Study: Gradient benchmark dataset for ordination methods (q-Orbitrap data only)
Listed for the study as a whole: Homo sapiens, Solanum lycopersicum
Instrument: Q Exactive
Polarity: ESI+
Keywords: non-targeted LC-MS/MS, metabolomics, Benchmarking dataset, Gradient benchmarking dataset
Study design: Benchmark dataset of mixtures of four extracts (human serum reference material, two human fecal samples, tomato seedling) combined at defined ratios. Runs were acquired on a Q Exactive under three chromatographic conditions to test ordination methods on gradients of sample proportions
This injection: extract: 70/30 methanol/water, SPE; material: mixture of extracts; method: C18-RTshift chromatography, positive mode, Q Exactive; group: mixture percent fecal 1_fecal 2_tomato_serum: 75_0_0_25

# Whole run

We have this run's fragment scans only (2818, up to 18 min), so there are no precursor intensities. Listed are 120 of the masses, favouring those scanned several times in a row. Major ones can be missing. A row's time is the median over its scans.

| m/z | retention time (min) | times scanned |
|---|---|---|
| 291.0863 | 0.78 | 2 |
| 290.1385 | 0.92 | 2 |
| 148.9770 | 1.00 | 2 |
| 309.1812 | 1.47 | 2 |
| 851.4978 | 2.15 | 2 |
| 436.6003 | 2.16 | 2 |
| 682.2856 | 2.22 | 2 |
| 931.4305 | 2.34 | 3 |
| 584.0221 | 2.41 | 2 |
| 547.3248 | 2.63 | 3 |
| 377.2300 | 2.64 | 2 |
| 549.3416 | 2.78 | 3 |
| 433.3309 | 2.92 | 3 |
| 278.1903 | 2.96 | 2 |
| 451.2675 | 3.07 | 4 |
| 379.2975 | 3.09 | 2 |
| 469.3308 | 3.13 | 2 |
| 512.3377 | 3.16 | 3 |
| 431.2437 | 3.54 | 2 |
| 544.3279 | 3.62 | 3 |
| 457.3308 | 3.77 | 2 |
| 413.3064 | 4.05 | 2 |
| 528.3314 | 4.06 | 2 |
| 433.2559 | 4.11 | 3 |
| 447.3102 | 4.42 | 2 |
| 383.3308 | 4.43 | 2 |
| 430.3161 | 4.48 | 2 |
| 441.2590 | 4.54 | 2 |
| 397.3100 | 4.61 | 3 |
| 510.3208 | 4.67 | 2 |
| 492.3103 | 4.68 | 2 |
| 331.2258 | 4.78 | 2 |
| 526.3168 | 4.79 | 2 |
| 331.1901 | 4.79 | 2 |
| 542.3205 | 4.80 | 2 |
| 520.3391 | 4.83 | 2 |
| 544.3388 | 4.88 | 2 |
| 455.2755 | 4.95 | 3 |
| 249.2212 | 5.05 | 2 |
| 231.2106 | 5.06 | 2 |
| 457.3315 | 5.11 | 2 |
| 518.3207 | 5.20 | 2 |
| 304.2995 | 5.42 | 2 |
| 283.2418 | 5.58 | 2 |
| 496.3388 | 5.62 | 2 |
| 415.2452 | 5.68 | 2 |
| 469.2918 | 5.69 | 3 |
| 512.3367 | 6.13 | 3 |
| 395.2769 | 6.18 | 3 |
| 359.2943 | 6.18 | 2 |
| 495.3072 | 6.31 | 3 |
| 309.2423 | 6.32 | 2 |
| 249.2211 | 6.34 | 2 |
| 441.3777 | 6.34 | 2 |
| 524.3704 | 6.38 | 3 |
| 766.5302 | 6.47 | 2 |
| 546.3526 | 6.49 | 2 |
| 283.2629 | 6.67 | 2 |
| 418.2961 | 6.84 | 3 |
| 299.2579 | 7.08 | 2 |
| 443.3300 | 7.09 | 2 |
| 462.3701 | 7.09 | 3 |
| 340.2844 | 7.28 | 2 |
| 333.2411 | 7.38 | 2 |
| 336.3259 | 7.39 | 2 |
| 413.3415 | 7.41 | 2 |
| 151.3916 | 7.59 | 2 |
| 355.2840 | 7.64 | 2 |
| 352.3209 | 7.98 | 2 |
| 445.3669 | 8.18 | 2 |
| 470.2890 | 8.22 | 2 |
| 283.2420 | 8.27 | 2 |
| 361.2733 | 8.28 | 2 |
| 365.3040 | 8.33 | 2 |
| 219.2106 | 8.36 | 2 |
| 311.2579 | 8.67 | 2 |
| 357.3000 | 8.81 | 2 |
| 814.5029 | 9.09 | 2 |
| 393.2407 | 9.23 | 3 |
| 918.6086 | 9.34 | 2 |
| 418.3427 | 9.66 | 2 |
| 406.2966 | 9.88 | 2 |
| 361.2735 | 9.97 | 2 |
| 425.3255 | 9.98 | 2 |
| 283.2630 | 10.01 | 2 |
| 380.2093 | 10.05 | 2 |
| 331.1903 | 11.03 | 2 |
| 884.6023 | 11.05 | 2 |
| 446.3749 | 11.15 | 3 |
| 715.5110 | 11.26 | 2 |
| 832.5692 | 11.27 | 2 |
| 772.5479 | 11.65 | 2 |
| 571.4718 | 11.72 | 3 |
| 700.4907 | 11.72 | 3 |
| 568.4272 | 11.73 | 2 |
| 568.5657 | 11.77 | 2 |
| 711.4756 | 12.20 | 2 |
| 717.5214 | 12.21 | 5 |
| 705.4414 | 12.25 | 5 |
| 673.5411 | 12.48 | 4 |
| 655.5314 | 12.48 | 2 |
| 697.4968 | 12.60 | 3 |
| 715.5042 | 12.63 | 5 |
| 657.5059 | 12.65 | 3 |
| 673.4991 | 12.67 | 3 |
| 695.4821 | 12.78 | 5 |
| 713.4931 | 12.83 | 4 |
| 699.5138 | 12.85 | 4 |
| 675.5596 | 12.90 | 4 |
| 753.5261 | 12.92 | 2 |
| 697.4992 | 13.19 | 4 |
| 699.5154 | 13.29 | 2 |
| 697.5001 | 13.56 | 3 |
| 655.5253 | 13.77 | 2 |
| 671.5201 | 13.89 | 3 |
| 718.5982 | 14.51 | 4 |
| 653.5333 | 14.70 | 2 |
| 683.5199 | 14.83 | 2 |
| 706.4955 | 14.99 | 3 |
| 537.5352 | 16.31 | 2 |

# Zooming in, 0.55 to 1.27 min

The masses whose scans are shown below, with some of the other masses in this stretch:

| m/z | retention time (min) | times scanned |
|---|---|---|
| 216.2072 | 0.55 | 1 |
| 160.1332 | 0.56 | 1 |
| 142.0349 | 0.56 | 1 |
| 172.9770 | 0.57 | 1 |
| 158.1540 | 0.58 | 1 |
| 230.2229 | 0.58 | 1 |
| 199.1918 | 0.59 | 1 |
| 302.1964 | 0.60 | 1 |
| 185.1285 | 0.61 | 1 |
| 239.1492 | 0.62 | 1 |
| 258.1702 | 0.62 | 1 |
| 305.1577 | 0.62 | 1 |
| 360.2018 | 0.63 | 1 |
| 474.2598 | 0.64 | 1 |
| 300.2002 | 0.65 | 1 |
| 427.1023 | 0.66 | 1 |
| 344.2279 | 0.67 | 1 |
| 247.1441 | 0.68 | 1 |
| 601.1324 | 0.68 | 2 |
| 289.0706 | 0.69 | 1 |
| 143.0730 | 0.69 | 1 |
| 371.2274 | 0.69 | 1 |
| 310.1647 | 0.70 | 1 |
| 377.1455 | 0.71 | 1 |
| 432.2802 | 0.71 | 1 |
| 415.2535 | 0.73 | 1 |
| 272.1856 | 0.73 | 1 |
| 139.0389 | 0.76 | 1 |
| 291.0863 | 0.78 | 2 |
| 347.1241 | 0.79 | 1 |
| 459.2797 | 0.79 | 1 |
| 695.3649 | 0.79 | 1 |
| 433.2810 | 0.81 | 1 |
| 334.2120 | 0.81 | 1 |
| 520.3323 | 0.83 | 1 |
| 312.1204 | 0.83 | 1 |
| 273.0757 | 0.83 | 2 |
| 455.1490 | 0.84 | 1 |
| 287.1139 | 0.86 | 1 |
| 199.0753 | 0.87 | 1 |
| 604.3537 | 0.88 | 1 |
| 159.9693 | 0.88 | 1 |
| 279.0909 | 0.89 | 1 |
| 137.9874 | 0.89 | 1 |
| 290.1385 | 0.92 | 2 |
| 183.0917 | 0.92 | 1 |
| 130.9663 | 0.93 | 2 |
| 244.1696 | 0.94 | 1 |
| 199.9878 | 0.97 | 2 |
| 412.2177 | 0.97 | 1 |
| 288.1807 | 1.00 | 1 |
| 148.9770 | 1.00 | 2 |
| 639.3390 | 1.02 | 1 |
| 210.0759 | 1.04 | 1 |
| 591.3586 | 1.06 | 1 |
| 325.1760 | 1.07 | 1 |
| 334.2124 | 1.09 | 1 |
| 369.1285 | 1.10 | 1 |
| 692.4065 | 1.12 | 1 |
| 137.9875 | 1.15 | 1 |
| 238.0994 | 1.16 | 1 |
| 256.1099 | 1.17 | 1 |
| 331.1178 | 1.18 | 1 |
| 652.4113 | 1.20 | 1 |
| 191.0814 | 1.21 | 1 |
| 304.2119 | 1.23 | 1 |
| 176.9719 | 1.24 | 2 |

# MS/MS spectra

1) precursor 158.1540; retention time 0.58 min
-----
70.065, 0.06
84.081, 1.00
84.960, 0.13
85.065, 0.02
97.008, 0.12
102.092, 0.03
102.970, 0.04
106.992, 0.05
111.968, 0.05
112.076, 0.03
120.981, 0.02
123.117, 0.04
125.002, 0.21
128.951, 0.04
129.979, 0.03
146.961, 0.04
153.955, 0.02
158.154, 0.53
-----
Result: C9H20NO+; most likely C9H19NO as [M+H]+. No structure assigned.
Peak formulas, by exact mass: 70.065 = C4H8N+ (C5H12O lost); 84.081 = C5H10N+ (C4H10O lost); 158.154 = C9H20NO+ precursor

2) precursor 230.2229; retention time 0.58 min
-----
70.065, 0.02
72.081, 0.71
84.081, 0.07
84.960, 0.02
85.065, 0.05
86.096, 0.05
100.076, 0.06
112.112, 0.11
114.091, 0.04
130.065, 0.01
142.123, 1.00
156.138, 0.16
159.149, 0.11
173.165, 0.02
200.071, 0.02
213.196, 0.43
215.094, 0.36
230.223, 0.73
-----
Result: C12H28N3O+; most likely C12H27N3O as [M+H]+. No structure assigned. Likely class: Carboximidic acids and derivatives.
Peak formulas, by exact mass: 72.081 = C4H10N+; 84.081 = C5H10N+; 85.065 = C5H9O+; 86.096 = C5H12N+; 100.076 = C5H10NO+; 112.112 = C7H14N+; 142.123 = C8H16NO+ (C4H12N2 lost); 156.138 = C9H18NO+ (C3H10N2 lost); 159.149 = C8H19N2O+ (C4H9N lost); 213.196 = C12H25N2O+ (NH3 lost); 230.223 = C12H28N3O+ precursor
Candidates for C12H27N3O [M+H]+, with the chance of each: CCCCC(=O)NCCCNCCCCN (in silico): 11%; CC(C)CC(=O)NCCCNCCCCN (in silico): 5%; other: 84%

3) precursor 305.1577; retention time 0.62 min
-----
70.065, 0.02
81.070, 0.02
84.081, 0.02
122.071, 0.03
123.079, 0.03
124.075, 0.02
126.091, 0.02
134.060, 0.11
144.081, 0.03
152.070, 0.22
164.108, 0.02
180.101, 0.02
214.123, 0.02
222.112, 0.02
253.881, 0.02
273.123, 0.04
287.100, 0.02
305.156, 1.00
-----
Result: Small ions: 152.070 C8H10NO2+, 126.091 C7H12NO+, 124.075 C7H10NO+, 122.071 C6H8N3+, 84.081 C5H10N+, 81.070 C6H9+, 70.065 C4H8N+. Tentative formulas, best first: C10H21N6O5+ 0.10.

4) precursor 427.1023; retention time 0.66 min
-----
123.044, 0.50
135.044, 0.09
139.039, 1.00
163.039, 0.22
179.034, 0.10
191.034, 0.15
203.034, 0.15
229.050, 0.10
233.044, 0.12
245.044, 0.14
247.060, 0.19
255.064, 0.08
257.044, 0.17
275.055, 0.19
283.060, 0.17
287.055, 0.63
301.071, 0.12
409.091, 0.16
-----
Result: The ion is C22H19O9+.
Peak formulas, by exact mass: 123.044 = C7H7O2+; 135.044 = C8H7O2+; 139.039 = C7H7O3+; 163.039 = C9H7O3+; 179.034 = C9H7O4+; 191.034 = C10H7O4+; 203.034 = C11H7O4+; 229.050 = C13H9O4+; 233.044 = C12H9O5+; 245.044 = C13H9O5+; 247.060 = C13H11O5+; 255.064 = C15H11O4+; 257.044 = C14H9O5+; 275.055 = C14H11O6+; 283.060 = C16H11O5+; 287.055 = C15H11O6+; 301.071 = C16H13O6+; 409.091 = C22H17O8+ (H2O lost)

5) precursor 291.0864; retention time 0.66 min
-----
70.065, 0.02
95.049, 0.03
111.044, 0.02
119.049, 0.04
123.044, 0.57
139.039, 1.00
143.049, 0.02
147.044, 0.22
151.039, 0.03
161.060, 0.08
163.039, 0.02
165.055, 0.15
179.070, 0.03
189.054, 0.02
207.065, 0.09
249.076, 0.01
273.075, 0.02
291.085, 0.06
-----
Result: [M+H]+ of epicatechin (C15H14O6); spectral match. Oc1cc(O)c2c(c1)OC(c1ccc(O)c(O)c1)C(O)C2 The spectrum does not separate it from 3`,4,4`,5,7-Pentahydroxyflavan (Oc1cc(O)c2c(c1)OC(c1ccc(O)c(O)c1)CC2O).
Peak formulas, by exact mass: 95.049 = C6H7O+; 111.044 = C6H7O2+; 119.049 = C8H7O+; 123.044 = C7H7O2+; 139.039 = C7H7O3+; 143.049 = C10H7O+; 147.044 = C9H7O2+; 151.039 = C8H7O3+; 161.060 = C10H9O2+; 163.039 = C9H7O3+; 165.055 = C9H9O3+; 179.070 = C10H11O3+; 189.054 = C11H9O3+; 207.065 = C11H11O4+ (C4H4O2 lost); 249.076 = C13H13O5+ (C2H2O lost); 273.075 = C15H13O5+ (H2O lost); 291.085 = C15H15O6+ precursor

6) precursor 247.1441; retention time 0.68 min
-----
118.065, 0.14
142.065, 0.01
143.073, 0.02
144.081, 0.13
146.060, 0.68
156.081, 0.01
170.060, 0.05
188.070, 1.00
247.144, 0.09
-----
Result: The ion is C14H19N2O2+. Likely class: Indoles and derivatives.
Peak formulas, by exact mass: 118.065 = C8H8N+; 144.081 = C10H10N+; 146.060 = C9H8NO+; 170.060 = C11H8NO+; 188.070 = C11H10NO2+ (C3H9N lost); 247.144 = C14H19N2O2+ precursor

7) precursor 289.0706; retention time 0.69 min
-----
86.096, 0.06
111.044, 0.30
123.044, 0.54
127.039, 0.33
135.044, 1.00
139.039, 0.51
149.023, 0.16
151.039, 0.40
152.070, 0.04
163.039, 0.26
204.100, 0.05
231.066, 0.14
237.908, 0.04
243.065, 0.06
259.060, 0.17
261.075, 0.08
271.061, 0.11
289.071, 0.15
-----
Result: C15H13O6+; most likely C15H12O6 as [M+H]+. No structure assigned.
Peak formulas, by exact mass: 111.044 = C6H7O2+; 123.044 = C7H7O2+; 127.039 = C6H7O3+; 135.044 = C8H7O2+; 139.039 = C7H7O3+; 149.023 = C8H5O3+; 151.039 = C8H7O3+; 163.039 = C9H7O3+; 231.066 = C13H11O4+ (C2H2O2 lost); 243.065 = C14H11O4+ (CH2O2 lost); 259.060 = C14H11O5+ (CH2O lost); 261.075 = C14H13O5+ (CO lost); 271.061 = C15H11O5+ (H2O lost); 289.071 = C15H13O6+ precursor
Candidates for C15H12O6 [M+H]+, with the chance of each: 2-(3,4-dihydroxyphenyl)-2H-chromene-3,5,7-triol, OC1=Cc2c(O)cc(O)cc2OC1c1ccc(O)c(O)c1: 12%; Oc1ccc2c(c1)OC1c3c(O)cc(O)cc3OC2C1O: 6%; 2-(2,6-dihydroxyphenyl)-5,7-dihydroxy-4H-chromen-3-one, O=C1Cc2c(O)cc(O)cc2OC1c1c(O)cccc1O: 5%; other: 77%

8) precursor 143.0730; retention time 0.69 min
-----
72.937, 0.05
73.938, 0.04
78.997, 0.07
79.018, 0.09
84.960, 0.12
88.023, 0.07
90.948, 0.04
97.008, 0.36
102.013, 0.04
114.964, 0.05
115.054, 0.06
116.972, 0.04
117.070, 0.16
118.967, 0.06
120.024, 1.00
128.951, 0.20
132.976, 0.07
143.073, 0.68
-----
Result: Small ions: 115.054 C9H7+.

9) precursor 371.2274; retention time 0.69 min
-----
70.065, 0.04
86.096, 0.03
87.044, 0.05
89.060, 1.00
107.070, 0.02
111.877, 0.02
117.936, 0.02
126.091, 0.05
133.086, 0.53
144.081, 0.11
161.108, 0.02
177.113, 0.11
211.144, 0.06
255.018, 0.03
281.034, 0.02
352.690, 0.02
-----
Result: C16H34O9, seen as [M+H]+; assigned to Octaethylene glycol, OCCOCCOCCOCCOCCOCCOCCOCCO.
Peak formulas, by exact mass: 87.044 = C4H7O2+; 89.060 = C4H9O2+; 177.113 = C8H17O4+
Candidates for C16H34O9 [M+H]+, with the chance of each: Octaethylene glycol, OCCOCCOCCOCCOCCOCCOCCOCCO: 90%; other: 10%

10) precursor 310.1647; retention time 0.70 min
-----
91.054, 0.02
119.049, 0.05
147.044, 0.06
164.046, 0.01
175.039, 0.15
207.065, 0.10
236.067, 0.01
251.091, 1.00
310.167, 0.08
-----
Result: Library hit: Sinapine; C16H24NO5; [M]+; COc1cc(C=CC(=O)OCC[N+](C)(C)C)cc(OC)c1O.
Peak formulas, by exact mass: 91.054 = C7H7+ benzyl/tropylium; 119.049 = C8H7O+; 147.044 = C9H7O2+ coumaroyl acylium; 207.065 = C11H11O4+; 251.091 = C13H15O5+ (C3H9N lost); 310.167 = C16H24NO5+ precursor

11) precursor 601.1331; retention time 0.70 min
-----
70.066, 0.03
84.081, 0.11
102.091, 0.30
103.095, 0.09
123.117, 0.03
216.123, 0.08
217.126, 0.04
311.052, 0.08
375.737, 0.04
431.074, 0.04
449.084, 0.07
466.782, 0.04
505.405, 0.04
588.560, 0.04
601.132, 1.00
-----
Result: Small ions: 102.091 C5H12NO+, 84.081 C5H10N+, 70.066 C4H8N+. Possible markers: 84.081 (lysine or pipecolate immonium).

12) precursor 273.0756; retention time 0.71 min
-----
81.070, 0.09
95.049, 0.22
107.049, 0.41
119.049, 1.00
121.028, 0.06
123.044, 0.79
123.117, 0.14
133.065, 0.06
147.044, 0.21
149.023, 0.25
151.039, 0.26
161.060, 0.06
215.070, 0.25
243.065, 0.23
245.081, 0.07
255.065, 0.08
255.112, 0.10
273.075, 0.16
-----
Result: The ion is C15H13O5+.
Peak formulas, by exact mass: 95.049 = C6H7O+; 107.049 = C7H7O+; 119.049 = C8H7O+; 121.028 = C7H5O2+; 123.044 = C7H7O2+; 133.065 = C9H9O+; 147.044 = C9H7O2+; 149.023 = C8H5O3+; 151.039 = C8H7O3+; 161.060 = C10H9O2+; 215.070 = C13H11O3+ (C2H2O2 lost); 243.065 = C14H11O4+ (CH2O lost); 245.081 = C14H13O4+ (CO lost); 255.065 = C15H11O4+ (H2O lost); 273.075 = C15H13O5+ precursor

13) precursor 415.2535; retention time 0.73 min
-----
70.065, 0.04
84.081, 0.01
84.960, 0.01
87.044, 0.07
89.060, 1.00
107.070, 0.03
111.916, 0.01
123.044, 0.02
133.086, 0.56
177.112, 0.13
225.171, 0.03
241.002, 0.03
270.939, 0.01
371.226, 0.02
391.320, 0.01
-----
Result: C18H38O10, seen as [M+H]+; assigned to Nonaethylene glycol, OCCOCCOCCOCCOCCOCCOCCOCCOCCO.
Peak formulas, by exact mass: 87.044 = C4H7O2+; 89.060 = C4H9O2+; 177.112 = C8H17O4+
Candidates for C18H38O10 [M+H]+, with the chance of each: Nonaethylene glycol, OCCOCCOCCOCCOCCOCCOCCOCCOCCO: 92%; other: 8%

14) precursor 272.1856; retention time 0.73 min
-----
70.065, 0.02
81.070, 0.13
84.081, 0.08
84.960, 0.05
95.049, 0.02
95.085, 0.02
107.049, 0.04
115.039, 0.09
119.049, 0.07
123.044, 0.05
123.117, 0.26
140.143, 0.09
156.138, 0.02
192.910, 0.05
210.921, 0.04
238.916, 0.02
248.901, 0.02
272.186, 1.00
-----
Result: C14H26NO4+; most likely C14H25NO4 as [M+H]+. No structure assigned.
Peak formulas, by exact mass: 70.065 = C4H8N+; 81.070 = C6H9+; 84.081 = C5H10N+; 95.049 = C6H7O+; 95.085 = C7H11+; 107.049 = C7H7O+; 115.039 = C5H7O3+; 119.049 = C8H7O+; 123.044 = C7H7O2+; 140.143 = C9H18N+; 156.138 = C9H18NO+; 272.186 = C14H26NO4+ precursor
Candidates for C14H25NO4 [M+H]+, with the chance of each: COC(=O)CCC(=O)OC1CC(C)(C)NC(C)(C)C1: 38%; CC1(C)CC(OC(=O)CCCC(=O)O)CC(C)(C)N1: 37%; other: 25%

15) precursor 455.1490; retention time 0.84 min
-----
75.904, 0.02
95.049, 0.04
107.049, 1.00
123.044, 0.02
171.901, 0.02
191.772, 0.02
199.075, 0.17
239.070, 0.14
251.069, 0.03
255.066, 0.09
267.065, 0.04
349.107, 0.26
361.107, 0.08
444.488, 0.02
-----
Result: Likely epsilon-viniferin, Oc1ccc(C=Cc2cc(O)cc3c2C(c2cc(O)cc(O)c2)C(c2ccc(O)cc2)O3)cc1 or a close isomer (C28H22O6, [M+H]+). Likely class: 2-arylbenzofuran flavonoids.
Peak formulas, by exact mass: 95.049 = C6H7O+; 107.049 = C7H7O+; 199.075 = C13H11O2+; 239.070 = C15H11O3+; 255.066 = C15H11O4+; 349.107 = C21H17O5+; 361.107 = C22H17O5+ (C6H6O lost)
Candidates for C28H22O6 [M+H]+, with the chance of each: epsilon-viniferin, Oc1ccc(C=Cc2cc(O)cc3c2C(c2cc(O)cc(O)c2)C(c2ccc(O)cc2)O3)cc1: 14%; delta-viniferin, Oc1ccc(C2Oc3ccc(C=Cc4cc(O)cc(O)c4)cc3C2c2cc(O)cc(O)c2)cc1: 5%; Oc1ccc(C=Cc2cc(O)cc3c2C(c2ccc(O)cc2)C(c2cc(O)cc(O)c2)O3)cc1: 3%; other: 78%

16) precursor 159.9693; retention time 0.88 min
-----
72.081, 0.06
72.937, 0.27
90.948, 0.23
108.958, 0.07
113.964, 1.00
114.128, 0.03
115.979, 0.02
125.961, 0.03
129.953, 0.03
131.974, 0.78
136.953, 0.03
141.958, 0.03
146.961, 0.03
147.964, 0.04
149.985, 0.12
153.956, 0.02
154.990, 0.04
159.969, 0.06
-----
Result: Reads as inorganic or metal-containing ion.

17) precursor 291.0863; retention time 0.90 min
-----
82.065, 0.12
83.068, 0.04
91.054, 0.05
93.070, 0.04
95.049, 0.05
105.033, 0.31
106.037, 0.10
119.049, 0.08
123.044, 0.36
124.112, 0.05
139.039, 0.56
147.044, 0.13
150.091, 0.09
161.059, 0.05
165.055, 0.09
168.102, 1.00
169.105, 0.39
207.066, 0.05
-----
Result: The ion is C15H15O6+.

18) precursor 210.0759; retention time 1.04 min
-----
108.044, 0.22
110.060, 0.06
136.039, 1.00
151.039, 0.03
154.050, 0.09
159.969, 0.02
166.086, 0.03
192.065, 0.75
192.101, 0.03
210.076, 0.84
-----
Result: Likely 2-hydroxy-5-(propanoylamino)benzoic acid, CCC(=O)Nc1ccc(O)c(C(=O)O)c1 (C10H11NO4, [M+H]+).
Peak formulas, by exact mass: 108.044 = C6H6NO+; 110.060 = C6H8NO+; 136.039 = C7H6NO2+ (C3H6O2 lost); 154.050 = C7H8NO3+ (C3H4O lost); 192.065 = C10H10NO3+ (H2O lost); 210.076 = C10H12NO4+ precursor
Candidates for C10H11NO4 [M+H]+, with the chance of each: 2-hydroxy-5-(propanoylamino)benzoic acid, CCC(=O)Nc1ccc(O)c(C(=O)O)c1: 78%; other: 22%

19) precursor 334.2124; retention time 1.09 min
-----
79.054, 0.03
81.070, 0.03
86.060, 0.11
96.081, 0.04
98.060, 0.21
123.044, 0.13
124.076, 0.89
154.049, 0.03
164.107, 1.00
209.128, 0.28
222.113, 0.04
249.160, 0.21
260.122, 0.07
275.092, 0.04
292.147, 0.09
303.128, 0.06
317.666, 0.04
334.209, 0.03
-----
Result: C18H28N3O3+; most likely C18H27N3O3 as [M+H]+. No structure assigned.
Peak formulas, by exact mass: 86.060 = C4H8NO+; 96.081 = C6H10N+; 98.060 = C5H8NO+; 123.044 = C7H7O2+; 124.076 = C7H10NO+; 164.107 = C10H14NO+; 209.128 = C11H17N2O2+; 222.113 = C12H16NO3+; 249.160 = C14H21N2O2+ (C4H7NO lost); 334.209 = C18H28N3O3+ precursor
Candidates for C18H27N3O3 [M+H]+, with the chance of each: O=C1CCCN1C=CCC(CCN1CCCC1=O)N1CCCC1=O (in silico): 7%; O=C1CCCN1C1CC(N2CCCC2=O)CC(N2CCCC2=O)C1 (in silico): 3%; other: 90%

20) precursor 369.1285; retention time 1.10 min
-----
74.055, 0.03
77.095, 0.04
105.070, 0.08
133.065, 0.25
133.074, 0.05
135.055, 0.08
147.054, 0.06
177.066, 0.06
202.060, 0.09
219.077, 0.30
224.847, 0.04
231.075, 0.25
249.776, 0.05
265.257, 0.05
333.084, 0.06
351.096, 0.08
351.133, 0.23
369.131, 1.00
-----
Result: Small ions: 105.070 C8H9+. Tentative formulas, best first: C16H21N2O8+ 0.24.

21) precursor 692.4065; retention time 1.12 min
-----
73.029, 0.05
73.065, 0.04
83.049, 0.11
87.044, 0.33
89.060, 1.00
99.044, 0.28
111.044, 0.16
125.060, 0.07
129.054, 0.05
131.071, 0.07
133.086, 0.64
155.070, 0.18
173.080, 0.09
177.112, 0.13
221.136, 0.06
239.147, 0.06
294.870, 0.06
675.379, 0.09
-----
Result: C30H62NO16+; most likely C30H58O16 as [M+NH4]+. No structure assigned.
Peak formulas, by exact mass: 73.029 = C3H5O2+; 73.065 = C4H9O+; 83.049 = C5H7O+; 87.044 = C4H7O2+; 89.060 = C4H9O2+; 99.044 = C5H7O2+; 111.044 = C6H7O2+; 125.060 = C7H9O2+; 129.054 = C6H9O3+; 131.071 = C6H11O3+; 155.070 = C8H11O3+; 173.080 = C8H13O4+; 177.112 = C8H17O4+; 675.379 = C30H59O16+ (NH3 lost)

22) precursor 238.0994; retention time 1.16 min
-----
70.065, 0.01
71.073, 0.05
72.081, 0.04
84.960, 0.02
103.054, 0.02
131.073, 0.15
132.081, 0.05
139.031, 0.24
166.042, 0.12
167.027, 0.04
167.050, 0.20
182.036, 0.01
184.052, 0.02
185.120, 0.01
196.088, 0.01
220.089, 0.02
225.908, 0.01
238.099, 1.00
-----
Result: The ion is C13H17ClNO+. Likely class: Oxazinanes.
Peak formulas, by exact mass: 70.065 = C4H8N+; 72.081 = C4H10N+; 103.054 = C8H7+; 131.073 = C9H9N+•; 132.081 = C9H10N+; 139.031 = C8H8Cl+ (C5H9NO lost); 166.042 = C9H9ClN+ (C4H8O lost); 167.050 = C9H10ClN+•; 182.036 = C9H9ClNO+ (C4H8 lost); 184.052 = C9H11ClNO+ (C4H6 lost); 196.088 = C11H15ClN+ (C2H2O lost); 220.089 = C13H15ClN+ (H2O lost); 238.099 = C13H17ClNO+ precursor

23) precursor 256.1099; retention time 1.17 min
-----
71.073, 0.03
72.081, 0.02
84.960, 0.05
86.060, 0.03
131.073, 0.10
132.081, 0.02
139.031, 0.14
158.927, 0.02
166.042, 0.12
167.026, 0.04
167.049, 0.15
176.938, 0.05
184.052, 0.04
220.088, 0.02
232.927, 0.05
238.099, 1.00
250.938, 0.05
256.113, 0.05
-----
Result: [M+H]+ of Radafaxine (C13H18ClNO2); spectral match. CC1NC(C)(C)COC1(O)c1cccc(Cl)c1 Ambiguous: hydroxybupropion (CC(NC(C)(C)CO)C(=O)c1cccc(Cl)c1) fits too.
Peak formulas, by exact mass: 72.081 = C4H10N+; 131.073 = C9H9N+•; 132.081 = C9H10N+; 139.031 = C8H8Cl+; 166.042 = C9H9ClN+ (C4H10O2 lost); 167.026 = C9H8ClO+ (C4H11NO lost); 167.049 = C9H10ClN+•; 184.052 = C9H11ClNO+ (C4H8O lost); 220.088 = C13H15ClN+ (2 H2O lost); 238.099 = C13H17ClNO+ (H2O lost)

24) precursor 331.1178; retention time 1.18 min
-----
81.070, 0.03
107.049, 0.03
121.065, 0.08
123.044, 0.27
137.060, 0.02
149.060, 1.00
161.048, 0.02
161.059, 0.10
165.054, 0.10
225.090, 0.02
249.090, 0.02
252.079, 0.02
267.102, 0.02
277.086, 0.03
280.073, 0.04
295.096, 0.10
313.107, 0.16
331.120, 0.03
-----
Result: C18H19O6+; most likely C18H18O6 as [M+H]+. No structure assigned.
Peak formulas, by exact mass: 121.065 = C8H9O+; 123.044 = C7H7O2+; 149.060 = C9H9O2+; 161.059 = C10H9O2+; 165.054 = C9H9O3+; 295.096 = C18H15O4+ (2 H2O lost); 313.107 = C18H17O5+ (H2O lost); 331.120 = C18H19O6+ precursor
Candidates for C18H18O6 [M+H]+, with the chance of each: 3,4-bis[(3,4-dihydroxyphenyl)methyl]oxolan-2-one, O=C1OCC(Cc2ccc(O)c(O)c2)C1Cc1ccc(O)c(O)c1: 13%; O=C1OCC(Cc2cc(O)cc(O)c2)C1Cc1cc(O)cc(O)c1 (in silico): 6%; other: 81%

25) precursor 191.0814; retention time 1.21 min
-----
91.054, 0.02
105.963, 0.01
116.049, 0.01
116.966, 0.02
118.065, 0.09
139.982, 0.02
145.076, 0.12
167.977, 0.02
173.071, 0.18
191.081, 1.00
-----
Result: C10H11N2O2+; most likely C10H10N2O2 as [M+H]+. No structure assigned.
Peak formulas, by exact mass: 91.054 = C7H7+; 116.049 = C8H6N+ (C2H5NO2 lost); 118.065 = C8H8N+ (C2H3NO2 lost); 145.076 = C9H9N2+ (CH2O2 lost); 173.071 = C10H9N2O+ (H2O lost); 191.081 = C10H11N2O2+ precursor

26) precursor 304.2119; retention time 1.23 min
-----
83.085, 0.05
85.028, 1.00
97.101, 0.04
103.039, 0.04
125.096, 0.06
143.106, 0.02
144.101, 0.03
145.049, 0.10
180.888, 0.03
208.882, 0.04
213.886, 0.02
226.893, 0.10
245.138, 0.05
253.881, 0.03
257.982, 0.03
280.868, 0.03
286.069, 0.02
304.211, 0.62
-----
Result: CAR 8:0;O, C15H29NO5, [M+H]+; acylcarnitine by its class-specific fragments.
Peak formulas, by exact mass: 83.085 = C6H11+; 85.028 = C4H5O2+; 103.039 = C4H7O3+; 125.096 = C8H13O+; 145.049 = C6H9O4+; 245.138 = C12H21O5+ (C3H9N lost); 304.211 = C15H30NO5+ precursor

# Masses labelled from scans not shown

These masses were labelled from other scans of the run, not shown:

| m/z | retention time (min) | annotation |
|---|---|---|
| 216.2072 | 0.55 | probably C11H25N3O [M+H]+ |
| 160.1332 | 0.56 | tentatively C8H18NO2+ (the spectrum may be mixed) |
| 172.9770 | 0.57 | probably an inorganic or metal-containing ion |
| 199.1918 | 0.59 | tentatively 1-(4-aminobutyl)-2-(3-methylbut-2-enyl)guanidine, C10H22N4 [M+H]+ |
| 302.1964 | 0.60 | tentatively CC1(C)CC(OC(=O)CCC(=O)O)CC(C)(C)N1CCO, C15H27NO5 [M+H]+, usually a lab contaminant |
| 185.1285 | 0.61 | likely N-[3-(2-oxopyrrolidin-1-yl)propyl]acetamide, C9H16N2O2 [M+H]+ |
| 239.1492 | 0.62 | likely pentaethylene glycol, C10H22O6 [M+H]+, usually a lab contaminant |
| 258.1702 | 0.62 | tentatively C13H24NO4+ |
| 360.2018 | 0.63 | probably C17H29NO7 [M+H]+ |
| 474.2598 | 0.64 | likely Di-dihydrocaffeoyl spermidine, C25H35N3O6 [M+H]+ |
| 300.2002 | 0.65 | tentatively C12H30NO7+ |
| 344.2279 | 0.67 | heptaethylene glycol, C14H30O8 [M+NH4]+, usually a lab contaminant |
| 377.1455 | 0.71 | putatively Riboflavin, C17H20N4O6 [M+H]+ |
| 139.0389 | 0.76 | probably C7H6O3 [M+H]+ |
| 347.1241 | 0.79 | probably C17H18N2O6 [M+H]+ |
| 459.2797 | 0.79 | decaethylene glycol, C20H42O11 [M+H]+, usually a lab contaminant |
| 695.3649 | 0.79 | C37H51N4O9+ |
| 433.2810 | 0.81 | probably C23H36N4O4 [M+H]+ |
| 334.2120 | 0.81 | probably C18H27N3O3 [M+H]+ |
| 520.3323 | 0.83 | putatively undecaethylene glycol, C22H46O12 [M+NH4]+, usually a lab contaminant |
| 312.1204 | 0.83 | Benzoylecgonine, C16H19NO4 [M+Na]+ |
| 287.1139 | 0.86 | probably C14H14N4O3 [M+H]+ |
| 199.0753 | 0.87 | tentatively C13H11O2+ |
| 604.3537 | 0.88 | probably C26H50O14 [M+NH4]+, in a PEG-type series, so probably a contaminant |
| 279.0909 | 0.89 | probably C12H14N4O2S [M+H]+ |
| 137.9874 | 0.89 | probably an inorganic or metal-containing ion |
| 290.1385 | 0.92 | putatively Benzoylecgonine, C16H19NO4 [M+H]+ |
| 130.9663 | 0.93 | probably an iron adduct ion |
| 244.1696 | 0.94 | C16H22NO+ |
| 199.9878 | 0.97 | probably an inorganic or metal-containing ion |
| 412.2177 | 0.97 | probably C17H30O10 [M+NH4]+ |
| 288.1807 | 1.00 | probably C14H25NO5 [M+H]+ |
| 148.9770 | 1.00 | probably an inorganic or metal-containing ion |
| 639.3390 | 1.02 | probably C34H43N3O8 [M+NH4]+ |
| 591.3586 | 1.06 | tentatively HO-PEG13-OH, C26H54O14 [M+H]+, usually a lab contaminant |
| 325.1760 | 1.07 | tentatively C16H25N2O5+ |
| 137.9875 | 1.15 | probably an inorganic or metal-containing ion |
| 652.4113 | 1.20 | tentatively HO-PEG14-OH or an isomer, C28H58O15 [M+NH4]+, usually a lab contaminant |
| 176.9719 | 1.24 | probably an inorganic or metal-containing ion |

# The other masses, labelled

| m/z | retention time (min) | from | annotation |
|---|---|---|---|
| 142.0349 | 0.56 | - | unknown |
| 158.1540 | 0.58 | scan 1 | probably C9H19NO [M+H]+ |
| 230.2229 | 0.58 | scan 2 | probably C12H27N3O [M+H]+ |
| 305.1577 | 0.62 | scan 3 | unknown |
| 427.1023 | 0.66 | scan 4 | C22H19O9+ |
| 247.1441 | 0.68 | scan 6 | C14H19N2O2+ |
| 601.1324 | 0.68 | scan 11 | unknown |
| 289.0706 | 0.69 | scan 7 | probably C15H12O6 [M+H]+ |
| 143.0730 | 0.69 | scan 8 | unknown |
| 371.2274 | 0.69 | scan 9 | Octaethylene glycol, C16H34O9 [M+H]+, usually a lab contaminant |
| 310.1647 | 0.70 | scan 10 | putatively Sinapine, C16H24NO5 [M]+ |
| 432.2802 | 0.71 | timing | probably [M+NH4]+ of the molecule that gives 415.2535 (Nonaethylene glycol), usually a lab contaminant |
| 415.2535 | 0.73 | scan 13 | Nonaethylene glycol, C18H38O10 [M+H]+, usually a lab contaminant |
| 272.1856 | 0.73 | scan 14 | probably C14H25NO4 [M+H]+ |
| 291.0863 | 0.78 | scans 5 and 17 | putatively epicatechin or an isomer, C15H14O6 [M+H]+ |
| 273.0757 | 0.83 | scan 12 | C15H13O5+ |
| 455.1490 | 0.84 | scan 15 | likely epsilon-viniferin or an isomer, C28H22O6 [M+H]+ |
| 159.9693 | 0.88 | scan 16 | probably an inorganic or metal-containing ion |
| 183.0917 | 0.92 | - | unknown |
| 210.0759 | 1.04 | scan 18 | likely 2-hydroxy-5-(propanoylamino)benzoic acid, C10H11NO4 [M+H]+ |
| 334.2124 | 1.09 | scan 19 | probably C18H27N3O3 [M+H]+ |
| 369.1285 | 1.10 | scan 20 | unknown |
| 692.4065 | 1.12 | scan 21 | probably C30H58O16 [M+NH4]+, in a PEG-type series, so probably a contaminant |
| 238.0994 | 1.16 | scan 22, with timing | probably [M+H-H2O]+ of the molecule that gives 256.1099 (putatively Radafaxine or an isomer) |
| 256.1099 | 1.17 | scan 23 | putatively Radafaxine or an isomer, C13H18ClNO2 [M+H]+ |
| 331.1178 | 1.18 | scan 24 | probably C18H18O6 [M+H]+ |
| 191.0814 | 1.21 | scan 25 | probably C10H10N2O2 [M+H]+ |
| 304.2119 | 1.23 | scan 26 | CAR 8:0;O, C15H29NO5 [M+H]+ |

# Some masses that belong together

- At 0.73 min, 2 masses probably come from one molecule, Nonaethylene glycol (C18H38O10), usually a lab contaminant: 415.2535 [M+H]+ and 432.2802 [M+NH4]+.
- At 1.17 min, 2 masses probably come from one molecule, putatively Radafaxine or an isomer (C13H18ClNO2): 256.1099 [M+H]+ and 238.0994 [M+H-H2O]+.